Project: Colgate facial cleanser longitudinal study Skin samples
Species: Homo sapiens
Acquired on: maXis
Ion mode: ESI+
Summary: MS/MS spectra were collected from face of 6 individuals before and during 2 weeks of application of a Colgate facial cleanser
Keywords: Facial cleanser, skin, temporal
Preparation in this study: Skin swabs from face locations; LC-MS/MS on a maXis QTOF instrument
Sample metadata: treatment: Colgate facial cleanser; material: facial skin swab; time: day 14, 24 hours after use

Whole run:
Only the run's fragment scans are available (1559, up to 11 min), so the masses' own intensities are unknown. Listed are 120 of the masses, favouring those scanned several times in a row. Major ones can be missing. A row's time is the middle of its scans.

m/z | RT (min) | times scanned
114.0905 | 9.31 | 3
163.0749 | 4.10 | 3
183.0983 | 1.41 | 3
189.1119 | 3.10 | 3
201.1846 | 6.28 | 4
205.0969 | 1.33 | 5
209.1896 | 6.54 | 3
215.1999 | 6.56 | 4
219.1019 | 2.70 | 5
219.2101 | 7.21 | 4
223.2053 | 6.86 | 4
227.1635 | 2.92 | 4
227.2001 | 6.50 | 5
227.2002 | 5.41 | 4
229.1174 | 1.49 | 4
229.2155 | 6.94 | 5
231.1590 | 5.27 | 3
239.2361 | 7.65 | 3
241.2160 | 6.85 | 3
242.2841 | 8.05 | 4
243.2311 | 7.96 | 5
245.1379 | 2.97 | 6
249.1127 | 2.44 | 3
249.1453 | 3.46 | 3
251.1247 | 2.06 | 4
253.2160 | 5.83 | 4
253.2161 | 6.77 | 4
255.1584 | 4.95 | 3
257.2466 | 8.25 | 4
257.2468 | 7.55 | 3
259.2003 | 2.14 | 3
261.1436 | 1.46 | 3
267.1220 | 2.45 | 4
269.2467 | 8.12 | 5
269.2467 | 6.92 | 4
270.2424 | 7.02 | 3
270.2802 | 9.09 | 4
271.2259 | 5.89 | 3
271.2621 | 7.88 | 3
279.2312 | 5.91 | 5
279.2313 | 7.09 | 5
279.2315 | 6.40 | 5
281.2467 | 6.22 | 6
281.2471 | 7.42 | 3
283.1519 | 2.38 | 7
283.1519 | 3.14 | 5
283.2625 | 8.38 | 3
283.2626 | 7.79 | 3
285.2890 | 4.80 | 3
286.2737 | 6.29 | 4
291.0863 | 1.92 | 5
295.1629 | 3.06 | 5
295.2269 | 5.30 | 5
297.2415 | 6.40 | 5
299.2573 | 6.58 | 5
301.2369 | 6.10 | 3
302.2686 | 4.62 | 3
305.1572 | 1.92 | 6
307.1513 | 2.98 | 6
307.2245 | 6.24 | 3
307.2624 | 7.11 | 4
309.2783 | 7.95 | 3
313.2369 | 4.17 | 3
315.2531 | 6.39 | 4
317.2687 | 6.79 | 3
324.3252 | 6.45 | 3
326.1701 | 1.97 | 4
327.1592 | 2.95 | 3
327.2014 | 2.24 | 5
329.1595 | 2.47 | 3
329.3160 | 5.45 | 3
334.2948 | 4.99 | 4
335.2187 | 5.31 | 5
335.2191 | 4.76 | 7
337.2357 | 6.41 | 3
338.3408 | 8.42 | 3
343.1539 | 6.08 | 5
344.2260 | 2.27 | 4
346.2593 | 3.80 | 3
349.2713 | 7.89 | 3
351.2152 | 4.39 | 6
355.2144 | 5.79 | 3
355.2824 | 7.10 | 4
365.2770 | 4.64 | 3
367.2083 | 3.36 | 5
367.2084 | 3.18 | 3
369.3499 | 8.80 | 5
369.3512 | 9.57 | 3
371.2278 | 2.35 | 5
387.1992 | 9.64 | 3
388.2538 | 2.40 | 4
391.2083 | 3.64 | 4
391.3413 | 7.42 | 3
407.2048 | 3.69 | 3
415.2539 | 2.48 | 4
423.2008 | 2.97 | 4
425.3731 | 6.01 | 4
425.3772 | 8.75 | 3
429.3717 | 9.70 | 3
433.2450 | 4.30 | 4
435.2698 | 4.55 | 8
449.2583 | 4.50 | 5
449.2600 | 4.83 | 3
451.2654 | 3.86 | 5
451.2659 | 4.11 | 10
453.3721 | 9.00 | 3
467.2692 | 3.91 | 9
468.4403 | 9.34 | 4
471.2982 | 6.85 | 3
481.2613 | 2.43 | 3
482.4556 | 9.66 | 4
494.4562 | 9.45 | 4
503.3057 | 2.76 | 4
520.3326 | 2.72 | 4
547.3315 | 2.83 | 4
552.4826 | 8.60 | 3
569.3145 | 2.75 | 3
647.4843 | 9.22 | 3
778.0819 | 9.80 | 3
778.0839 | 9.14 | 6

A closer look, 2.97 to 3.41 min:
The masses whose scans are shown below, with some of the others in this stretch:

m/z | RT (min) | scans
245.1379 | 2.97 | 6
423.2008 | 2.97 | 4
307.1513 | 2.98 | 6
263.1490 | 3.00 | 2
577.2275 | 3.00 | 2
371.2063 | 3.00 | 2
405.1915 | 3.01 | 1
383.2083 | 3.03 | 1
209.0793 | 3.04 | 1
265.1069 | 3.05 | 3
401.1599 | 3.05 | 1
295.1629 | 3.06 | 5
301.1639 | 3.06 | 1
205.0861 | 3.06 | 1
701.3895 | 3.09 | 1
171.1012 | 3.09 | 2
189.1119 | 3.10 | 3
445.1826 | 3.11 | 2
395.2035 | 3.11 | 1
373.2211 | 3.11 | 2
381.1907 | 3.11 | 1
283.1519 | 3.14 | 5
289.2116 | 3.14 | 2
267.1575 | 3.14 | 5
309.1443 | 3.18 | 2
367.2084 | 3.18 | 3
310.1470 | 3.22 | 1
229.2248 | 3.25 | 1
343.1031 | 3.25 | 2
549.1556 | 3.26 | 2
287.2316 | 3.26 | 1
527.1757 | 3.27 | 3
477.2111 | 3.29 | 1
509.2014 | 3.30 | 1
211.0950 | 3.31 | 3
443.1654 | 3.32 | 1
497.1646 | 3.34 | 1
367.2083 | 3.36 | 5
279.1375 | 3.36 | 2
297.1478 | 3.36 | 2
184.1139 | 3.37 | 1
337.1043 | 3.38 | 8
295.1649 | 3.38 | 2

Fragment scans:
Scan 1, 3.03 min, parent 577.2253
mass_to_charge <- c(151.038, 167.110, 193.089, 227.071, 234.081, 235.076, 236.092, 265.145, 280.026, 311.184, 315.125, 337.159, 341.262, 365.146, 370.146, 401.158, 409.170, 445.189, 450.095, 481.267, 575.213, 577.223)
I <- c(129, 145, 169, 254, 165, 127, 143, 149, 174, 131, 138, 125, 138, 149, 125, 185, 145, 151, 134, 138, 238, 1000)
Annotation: Tentative composition C27H38NaO12+. A better scan would help confirm this.
Peak formulas, by exact mass: 151.038 C8H7O3+; 227.071 C14H11O3+; 265.145 C15H21O4+; 337.159 C16H26NaO6+; 365.146 C15H25O10+; 409.170 C17H29O11+; 577.223 C27H38NaO12+ precursor
Structure candidates for C27H38O12 [M+Na]+, most likely first: Ssioriside, COc1cc(CC(CO)C(COC2OCC(O)C(O)C2O)Cc2cc(OC)c(O)c(OC)c2)cc(OC)c1O (0.27); other (0.73)

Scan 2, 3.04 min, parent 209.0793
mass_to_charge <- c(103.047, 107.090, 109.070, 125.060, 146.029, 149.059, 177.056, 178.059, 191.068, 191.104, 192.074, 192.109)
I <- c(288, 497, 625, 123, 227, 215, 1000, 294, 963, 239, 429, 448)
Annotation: Mass differences fit H2O to 191.068, C2H4O2 to 149.059.

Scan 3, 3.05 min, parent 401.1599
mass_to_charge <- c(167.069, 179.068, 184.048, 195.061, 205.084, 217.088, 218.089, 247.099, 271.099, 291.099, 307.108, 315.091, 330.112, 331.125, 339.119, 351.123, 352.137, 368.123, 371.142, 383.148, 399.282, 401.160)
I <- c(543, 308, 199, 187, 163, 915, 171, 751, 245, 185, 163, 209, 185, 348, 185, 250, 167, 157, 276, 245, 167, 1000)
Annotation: Composition C22H25O7+; not identified further. A better scan would help confirm this.

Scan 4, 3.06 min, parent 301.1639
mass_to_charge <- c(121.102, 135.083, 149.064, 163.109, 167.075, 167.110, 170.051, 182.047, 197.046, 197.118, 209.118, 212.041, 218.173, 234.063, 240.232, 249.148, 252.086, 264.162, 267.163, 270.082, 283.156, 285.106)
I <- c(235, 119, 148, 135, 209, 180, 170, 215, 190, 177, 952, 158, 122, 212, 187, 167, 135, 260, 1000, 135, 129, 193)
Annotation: Tentative composition C15H25O6+. This ion alone may not settle the call. Much of the strong signal is not assigned to this ion.

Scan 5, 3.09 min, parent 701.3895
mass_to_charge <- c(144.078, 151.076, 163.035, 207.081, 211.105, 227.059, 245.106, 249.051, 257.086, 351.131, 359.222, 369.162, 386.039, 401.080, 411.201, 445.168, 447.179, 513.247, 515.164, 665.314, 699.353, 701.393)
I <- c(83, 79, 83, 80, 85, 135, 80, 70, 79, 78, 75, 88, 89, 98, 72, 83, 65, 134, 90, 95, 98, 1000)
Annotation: Tentative composition C30H62NaO16+. This ion alone may not settle the call.

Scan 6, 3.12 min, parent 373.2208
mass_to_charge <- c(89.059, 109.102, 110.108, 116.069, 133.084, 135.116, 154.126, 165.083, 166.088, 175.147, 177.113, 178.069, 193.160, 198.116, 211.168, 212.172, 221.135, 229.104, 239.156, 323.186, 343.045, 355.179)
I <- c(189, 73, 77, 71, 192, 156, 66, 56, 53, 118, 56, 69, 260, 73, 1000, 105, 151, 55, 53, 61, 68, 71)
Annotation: Ion C19H33O7+, likely [M+H]+ of C19H32O7; structure open.
Peak formulas, by exact mass: 89.059 C4H9O2+; 109.102 C8H13+; 135.116 C10H15+; 175.147 C13H19+; 193.160 C13H21O+; 211.168 C13H23O2+; 323.186 C18H27O5+

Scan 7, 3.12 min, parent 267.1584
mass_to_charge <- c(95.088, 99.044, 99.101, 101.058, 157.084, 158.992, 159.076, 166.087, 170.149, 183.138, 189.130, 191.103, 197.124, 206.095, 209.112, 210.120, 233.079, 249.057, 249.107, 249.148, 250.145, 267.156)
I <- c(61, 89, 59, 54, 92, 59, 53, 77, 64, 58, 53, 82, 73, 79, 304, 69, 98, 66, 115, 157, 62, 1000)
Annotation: Ion C15H23O4+, likely [M+H]+ of C15H22O4; structure open.

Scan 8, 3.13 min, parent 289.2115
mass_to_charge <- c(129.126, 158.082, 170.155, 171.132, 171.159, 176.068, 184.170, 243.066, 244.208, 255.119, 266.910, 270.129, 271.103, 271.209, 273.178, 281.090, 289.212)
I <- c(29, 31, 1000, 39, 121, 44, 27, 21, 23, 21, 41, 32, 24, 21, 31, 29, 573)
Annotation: Composition C14H29N2O4+; not identified further. A better scan would help confirm this.

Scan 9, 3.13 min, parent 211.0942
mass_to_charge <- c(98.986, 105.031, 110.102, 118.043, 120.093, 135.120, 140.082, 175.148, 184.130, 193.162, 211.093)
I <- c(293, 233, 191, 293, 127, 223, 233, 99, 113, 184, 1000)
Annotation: Tentative composition C9H16NaO4+. A better scan would help confirm this.

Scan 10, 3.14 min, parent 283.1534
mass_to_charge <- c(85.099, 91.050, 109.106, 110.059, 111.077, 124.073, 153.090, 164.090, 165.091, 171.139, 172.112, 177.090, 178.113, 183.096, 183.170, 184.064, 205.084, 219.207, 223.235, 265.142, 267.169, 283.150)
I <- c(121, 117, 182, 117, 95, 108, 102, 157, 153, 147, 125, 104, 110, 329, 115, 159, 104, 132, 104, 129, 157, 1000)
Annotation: Mass differences fit H2O to 265.142. By mass alone: 172.112 C12H14N+.

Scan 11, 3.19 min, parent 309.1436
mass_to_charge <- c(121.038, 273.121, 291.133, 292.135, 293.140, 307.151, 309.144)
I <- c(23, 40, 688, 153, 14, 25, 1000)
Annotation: Ion C15H21N2O5+, likely [M+H]+ of C15H20N2O5; structure open.
Peak formulas, by exact mass: 273.121 C15H17N2O3+; 291.133 C15H19N2O4+; 309.144 C15H21N2O5+ precursor

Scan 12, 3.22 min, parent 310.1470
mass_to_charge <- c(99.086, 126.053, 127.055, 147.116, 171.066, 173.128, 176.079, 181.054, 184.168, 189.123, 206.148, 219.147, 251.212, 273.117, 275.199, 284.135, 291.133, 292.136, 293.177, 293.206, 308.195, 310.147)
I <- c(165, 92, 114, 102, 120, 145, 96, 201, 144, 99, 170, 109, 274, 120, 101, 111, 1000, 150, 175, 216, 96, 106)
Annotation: Tentative composition C15H21N2O5+. What was isolated is the M+1 isotope of that ion.

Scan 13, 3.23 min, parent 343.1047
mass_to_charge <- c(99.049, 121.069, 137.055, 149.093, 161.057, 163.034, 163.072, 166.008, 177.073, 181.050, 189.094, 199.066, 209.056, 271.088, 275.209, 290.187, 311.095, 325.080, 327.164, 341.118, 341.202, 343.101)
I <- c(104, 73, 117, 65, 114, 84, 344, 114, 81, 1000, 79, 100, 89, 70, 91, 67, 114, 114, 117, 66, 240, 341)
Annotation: Composition C15H19O9+; not identified further. A better scan would help confirm this. Much of the strong signal is not assigned to this ion.

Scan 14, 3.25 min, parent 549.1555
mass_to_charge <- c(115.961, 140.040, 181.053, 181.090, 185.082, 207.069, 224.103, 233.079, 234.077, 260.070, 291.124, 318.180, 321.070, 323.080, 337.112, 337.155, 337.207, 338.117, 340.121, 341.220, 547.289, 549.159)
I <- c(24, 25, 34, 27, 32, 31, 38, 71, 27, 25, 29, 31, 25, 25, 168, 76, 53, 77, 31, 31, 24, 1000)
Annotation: Tentative composition C24H30NaO13+. A better scan would help confirm this.

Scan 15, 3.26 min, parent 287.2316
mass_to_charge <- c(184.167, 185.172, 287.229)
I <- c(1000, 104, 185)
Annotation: Tentative composition C15H31N2O3+. A better scan would help confirm this. Much of the strong signal is not assigned to this ion.

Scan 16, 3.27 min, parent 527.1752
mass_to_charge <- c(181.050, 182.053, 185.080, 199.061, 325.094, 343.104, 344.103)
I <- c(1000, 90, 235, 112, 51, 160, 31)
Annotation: Tentatively COc1cc(C(=O)OCC2OC(Oc3cc(OC)c(OC)c(OC)c3)C(O)C(O)C2O)cc(OC)c1O or a related isomer (C24H30O13, [M+H]+). Class: Tannins.
Peak formulas, by exact mass: 181.050 C9H9O4+; 185.080 C9H13O4+; 199.061 C9H11O5+; 343.104 C15H19O9+
Structure candidates for C24H30O13 [M+H]+, most likely first: COc1cc(C(=O)OCC2OC(Oc3cc(OC)c(OC)c(OC)c3)C(O)C(O)C2O)cc(OC)c1O (0.12); COc1cc(OC)c(OC2OC(COC(=O)c3cc(OC)c(O)c(OC)c3)C(O)C(O)C2O)c(OC)c1 (in silico) (0.04); other (0.84)

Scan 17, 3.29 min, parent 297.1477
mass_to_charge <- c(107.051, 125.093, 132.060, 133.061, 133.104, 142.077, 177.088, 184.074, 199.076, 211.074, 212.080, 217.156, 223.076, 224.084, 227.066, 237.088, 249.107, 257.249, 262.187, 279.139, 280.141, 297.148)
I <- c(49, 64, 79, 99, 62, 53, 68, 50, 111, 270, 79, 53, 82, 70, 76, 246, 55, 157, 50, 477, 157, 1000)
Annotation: Composition C19H21O3+; not identified further.

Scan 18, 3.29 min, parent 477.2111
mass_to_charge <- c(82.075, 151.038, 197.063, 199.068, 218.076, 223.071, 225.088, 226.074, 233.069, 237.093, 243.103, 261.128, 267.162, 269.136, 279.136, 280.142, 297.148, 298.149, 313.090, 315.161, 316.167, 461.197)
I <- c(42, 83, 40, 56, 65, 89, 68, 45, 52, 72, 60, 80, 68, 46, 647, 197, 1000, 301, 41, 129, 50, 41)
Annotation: Ion C25H33O9+, likely [M+H]+ of C25H32O9; structure open. A better scan would help confirm this.
Peak formulas, by exact mass: 151.038 C8H7O3+; 243.103 C15H15O3+; 261.128 C19H17O+; 269.136 C14H21O5+; 279.136 C19H19O2+; 297.148 C19H21O3+; 313.090 C14H17O8+

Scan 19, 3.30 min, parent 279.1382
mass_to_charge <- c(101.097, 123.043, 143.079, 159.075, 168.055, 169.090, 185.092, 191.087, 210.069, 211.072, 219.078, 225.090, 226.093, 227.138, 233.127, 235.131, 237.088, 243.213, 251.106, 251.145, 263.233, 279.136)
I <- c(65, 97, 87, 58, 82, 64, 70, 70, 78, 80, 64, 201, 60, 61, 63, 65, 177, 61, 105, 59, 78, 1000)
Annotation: Tentative composition C19H19O2+.

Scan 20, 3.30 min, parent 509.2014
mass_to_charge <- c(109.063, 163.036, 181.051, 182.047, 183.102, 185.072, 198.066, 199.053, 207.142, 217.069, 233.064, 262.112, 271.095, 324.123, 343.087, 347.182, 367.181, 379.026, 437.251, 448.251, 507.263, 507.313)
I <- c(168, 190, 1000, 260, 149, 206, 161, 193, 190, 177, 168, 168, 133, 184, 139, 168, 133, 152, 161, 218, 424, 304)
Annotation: Tentative composition C25H33O11+. A better scan would help confirm this.

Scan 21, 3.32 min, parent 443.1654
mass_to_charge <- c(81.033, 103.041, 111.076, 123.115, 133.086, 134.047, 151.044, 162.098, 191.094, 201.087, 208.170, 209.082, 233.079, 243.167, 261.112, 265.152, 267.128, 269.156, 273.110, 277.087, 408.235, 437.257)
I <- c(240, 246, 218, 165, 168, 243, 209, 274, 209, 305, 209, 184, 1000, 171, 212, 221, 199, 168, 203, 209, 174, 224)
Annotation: Tentative composition C22H28NaO8+. A better scan would help confirm this.

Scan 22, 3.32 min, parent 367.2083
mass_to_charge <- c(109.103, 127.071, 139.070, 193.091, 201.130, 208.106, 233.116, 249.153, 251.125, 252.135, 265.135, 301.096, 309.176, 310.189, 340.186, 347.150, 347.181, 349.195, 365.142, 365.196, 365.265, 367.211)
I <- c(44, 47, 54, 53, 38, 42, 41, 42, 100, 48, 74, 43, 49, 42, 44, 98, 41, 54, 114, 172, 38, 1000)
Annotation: Tentative composition C18H32NaO6+. A better scan would help confirm this.

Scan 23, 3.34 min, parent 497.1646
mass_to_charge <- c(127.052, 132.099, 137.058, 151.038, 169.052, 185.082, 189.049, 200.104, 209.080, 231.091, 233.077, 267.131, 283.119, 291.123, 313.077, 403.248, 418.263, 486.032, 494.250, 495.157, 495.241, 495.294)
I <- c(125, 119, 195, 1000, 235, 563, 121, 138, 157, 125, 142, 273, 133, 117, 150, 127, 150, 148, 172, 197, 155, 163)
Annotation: Tentative composition C23H29O12+.

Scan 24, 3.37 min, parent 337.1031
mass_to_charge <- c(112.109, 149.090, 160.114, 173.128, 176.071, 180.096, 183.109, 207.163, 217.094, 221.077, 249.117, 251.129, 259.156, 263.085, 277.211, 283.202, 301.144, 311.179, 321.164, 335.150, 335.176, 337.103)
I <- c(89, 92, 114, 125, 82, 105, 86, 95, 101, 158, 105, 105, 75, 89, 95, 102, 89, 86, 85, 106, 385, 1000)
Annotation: Tentative composition C18H18NaO5+. This ion alone may not settle the call.

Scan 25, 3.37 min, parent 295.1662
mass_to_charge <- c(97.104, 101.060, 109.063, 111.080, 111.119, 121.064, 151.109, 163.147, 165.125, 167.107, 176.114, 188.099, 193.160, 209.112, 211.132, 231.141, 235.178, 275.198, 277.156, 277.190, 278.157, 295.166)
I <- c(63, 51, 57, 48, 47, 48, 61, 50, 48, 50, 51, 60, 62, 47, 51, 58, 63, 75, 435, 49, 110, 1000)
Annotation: Ion C15H23N2O4+, likely [M+H]+ of C15H22N2O4; structure open. A better scan would help confirm this.
Peak formulas, by exact mass: 101.060 C5H9O2+; 111.080 C7H11O+; 121.064 C8H9O+; 163.147 C12H19+; 167.107 C10H15O2+; 193.160 C13H21O+; 211.132 C12H19O3+; 277.156 C15H21N2O3+; 295.166 C15H23N2O4+ precursor

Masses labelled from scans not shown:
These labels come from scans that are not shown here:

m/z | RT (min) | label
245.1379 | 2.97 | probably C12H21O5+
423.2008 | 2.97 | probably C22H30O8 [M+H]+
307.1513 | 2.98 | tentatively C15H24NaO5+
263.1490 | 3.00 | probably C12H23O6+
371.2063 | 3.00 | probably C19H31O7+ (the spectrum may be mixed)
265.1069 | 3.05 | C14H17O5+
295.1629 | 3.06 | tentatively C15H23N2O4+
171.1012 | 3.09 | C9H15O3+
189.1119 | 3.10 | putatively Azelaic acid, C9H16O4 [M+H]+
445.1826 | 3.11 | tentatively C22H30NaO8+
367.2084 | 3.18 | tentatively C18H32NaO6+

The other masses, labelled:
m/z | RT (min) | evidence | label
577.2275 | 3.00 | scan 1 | tentatively C27H38NaO12+
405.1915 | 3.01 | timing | probably [M+H-H2O]+ of the molecule that gives 423.2008 (C22H30O8)
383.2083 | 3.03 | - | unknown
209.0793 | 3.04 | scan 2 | unknown
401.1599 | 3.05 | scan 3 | probably C22H25O7+
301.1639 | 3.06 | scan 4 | tentatively C15H25O6+ (the spectrum may be mixed)
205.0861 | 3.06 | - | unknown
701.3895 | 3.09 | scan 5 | tentatively C30H62NaO16+
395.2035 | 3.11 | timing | probably [M+Na]+ of the molecule that gives 373.2211 (C19H32O7)
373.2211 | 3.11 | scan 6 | probably C19H32O7 [M+H]+
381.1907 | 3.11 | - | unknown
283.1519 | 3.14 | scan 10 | unknown
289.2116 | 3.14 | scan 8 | probably C14H29N2O4+
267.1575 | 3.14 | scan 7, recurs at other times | probably C15H22O4 [M+H]+ (perhaps background, or a peak's tail)
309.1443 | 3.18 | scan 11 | probably C15H20N2O5 [M+H]+
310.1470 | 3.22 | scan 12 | perhaps an isotope peak of C15H21N2O5+
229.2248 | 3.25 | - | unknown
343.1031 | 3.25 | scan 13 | probably C15H19O9+ (the spectrum may be mixed)
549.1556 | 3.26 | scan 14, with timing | probably [M+Na]+ of the molecule that gives 527.1757 (C24H30O13)
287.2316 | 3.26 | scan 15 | tentatively C15H31N2O3+ (the spectrum may be mixed)
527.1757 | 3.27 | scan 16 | tentatively COc1cc(C(=O)OCC2OC(Oc3cc(OC)c(OC)c(OC)c3)C(O)C(O)C2O)cc(OC)c1O or an isomer, C24H30O13 [M+H]+
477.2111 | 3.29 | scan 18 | probably C25H32O9 [M+H]+
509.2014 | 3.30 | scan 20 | tentatively C25H33O11+
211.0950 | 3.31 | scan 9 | tentatively C9H16NaO4+
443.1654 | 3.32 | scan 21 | tentatively C22H28NaO8+
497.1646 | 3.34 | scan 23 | tentatively C23H29O12+
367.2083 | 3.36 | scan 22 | tentatively C18H32NaO6+
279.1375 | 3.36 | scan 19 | tentatively C19H19O2+
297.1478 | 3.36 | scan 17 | probably C19H21O3+
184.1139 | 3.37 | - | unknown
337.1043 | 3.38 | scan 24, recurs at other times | tentatively C18H18NaO5+ (perhaps background, or a peak's tail)
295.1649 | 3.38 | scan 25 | probably C15H22N2O4 [M+H]+

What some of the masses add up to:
- At 2.97 min, 2 masses probably come from one molecule, C22H30O8: 423.2008 [M+H]+ and 405.1915 [M+H-H2O]+.
- At 3.11 min, 2 masses probably come from one molecule, C19H32O7: 373.2211 [M+H]+ and 395.2035 [M+Na]+.
- At 3.27 min, 2 masses probably come from one molecule, tentatively COc1cc(C(=O)OCC2OC(Oc3cc(OC)c(OC)c(OC)c3)C(O)C(O)C2O)cc(OC)c1O or an isomer (C24H30O13): 527.1757 [M+H]+ and 549.1556 [M+Na]+.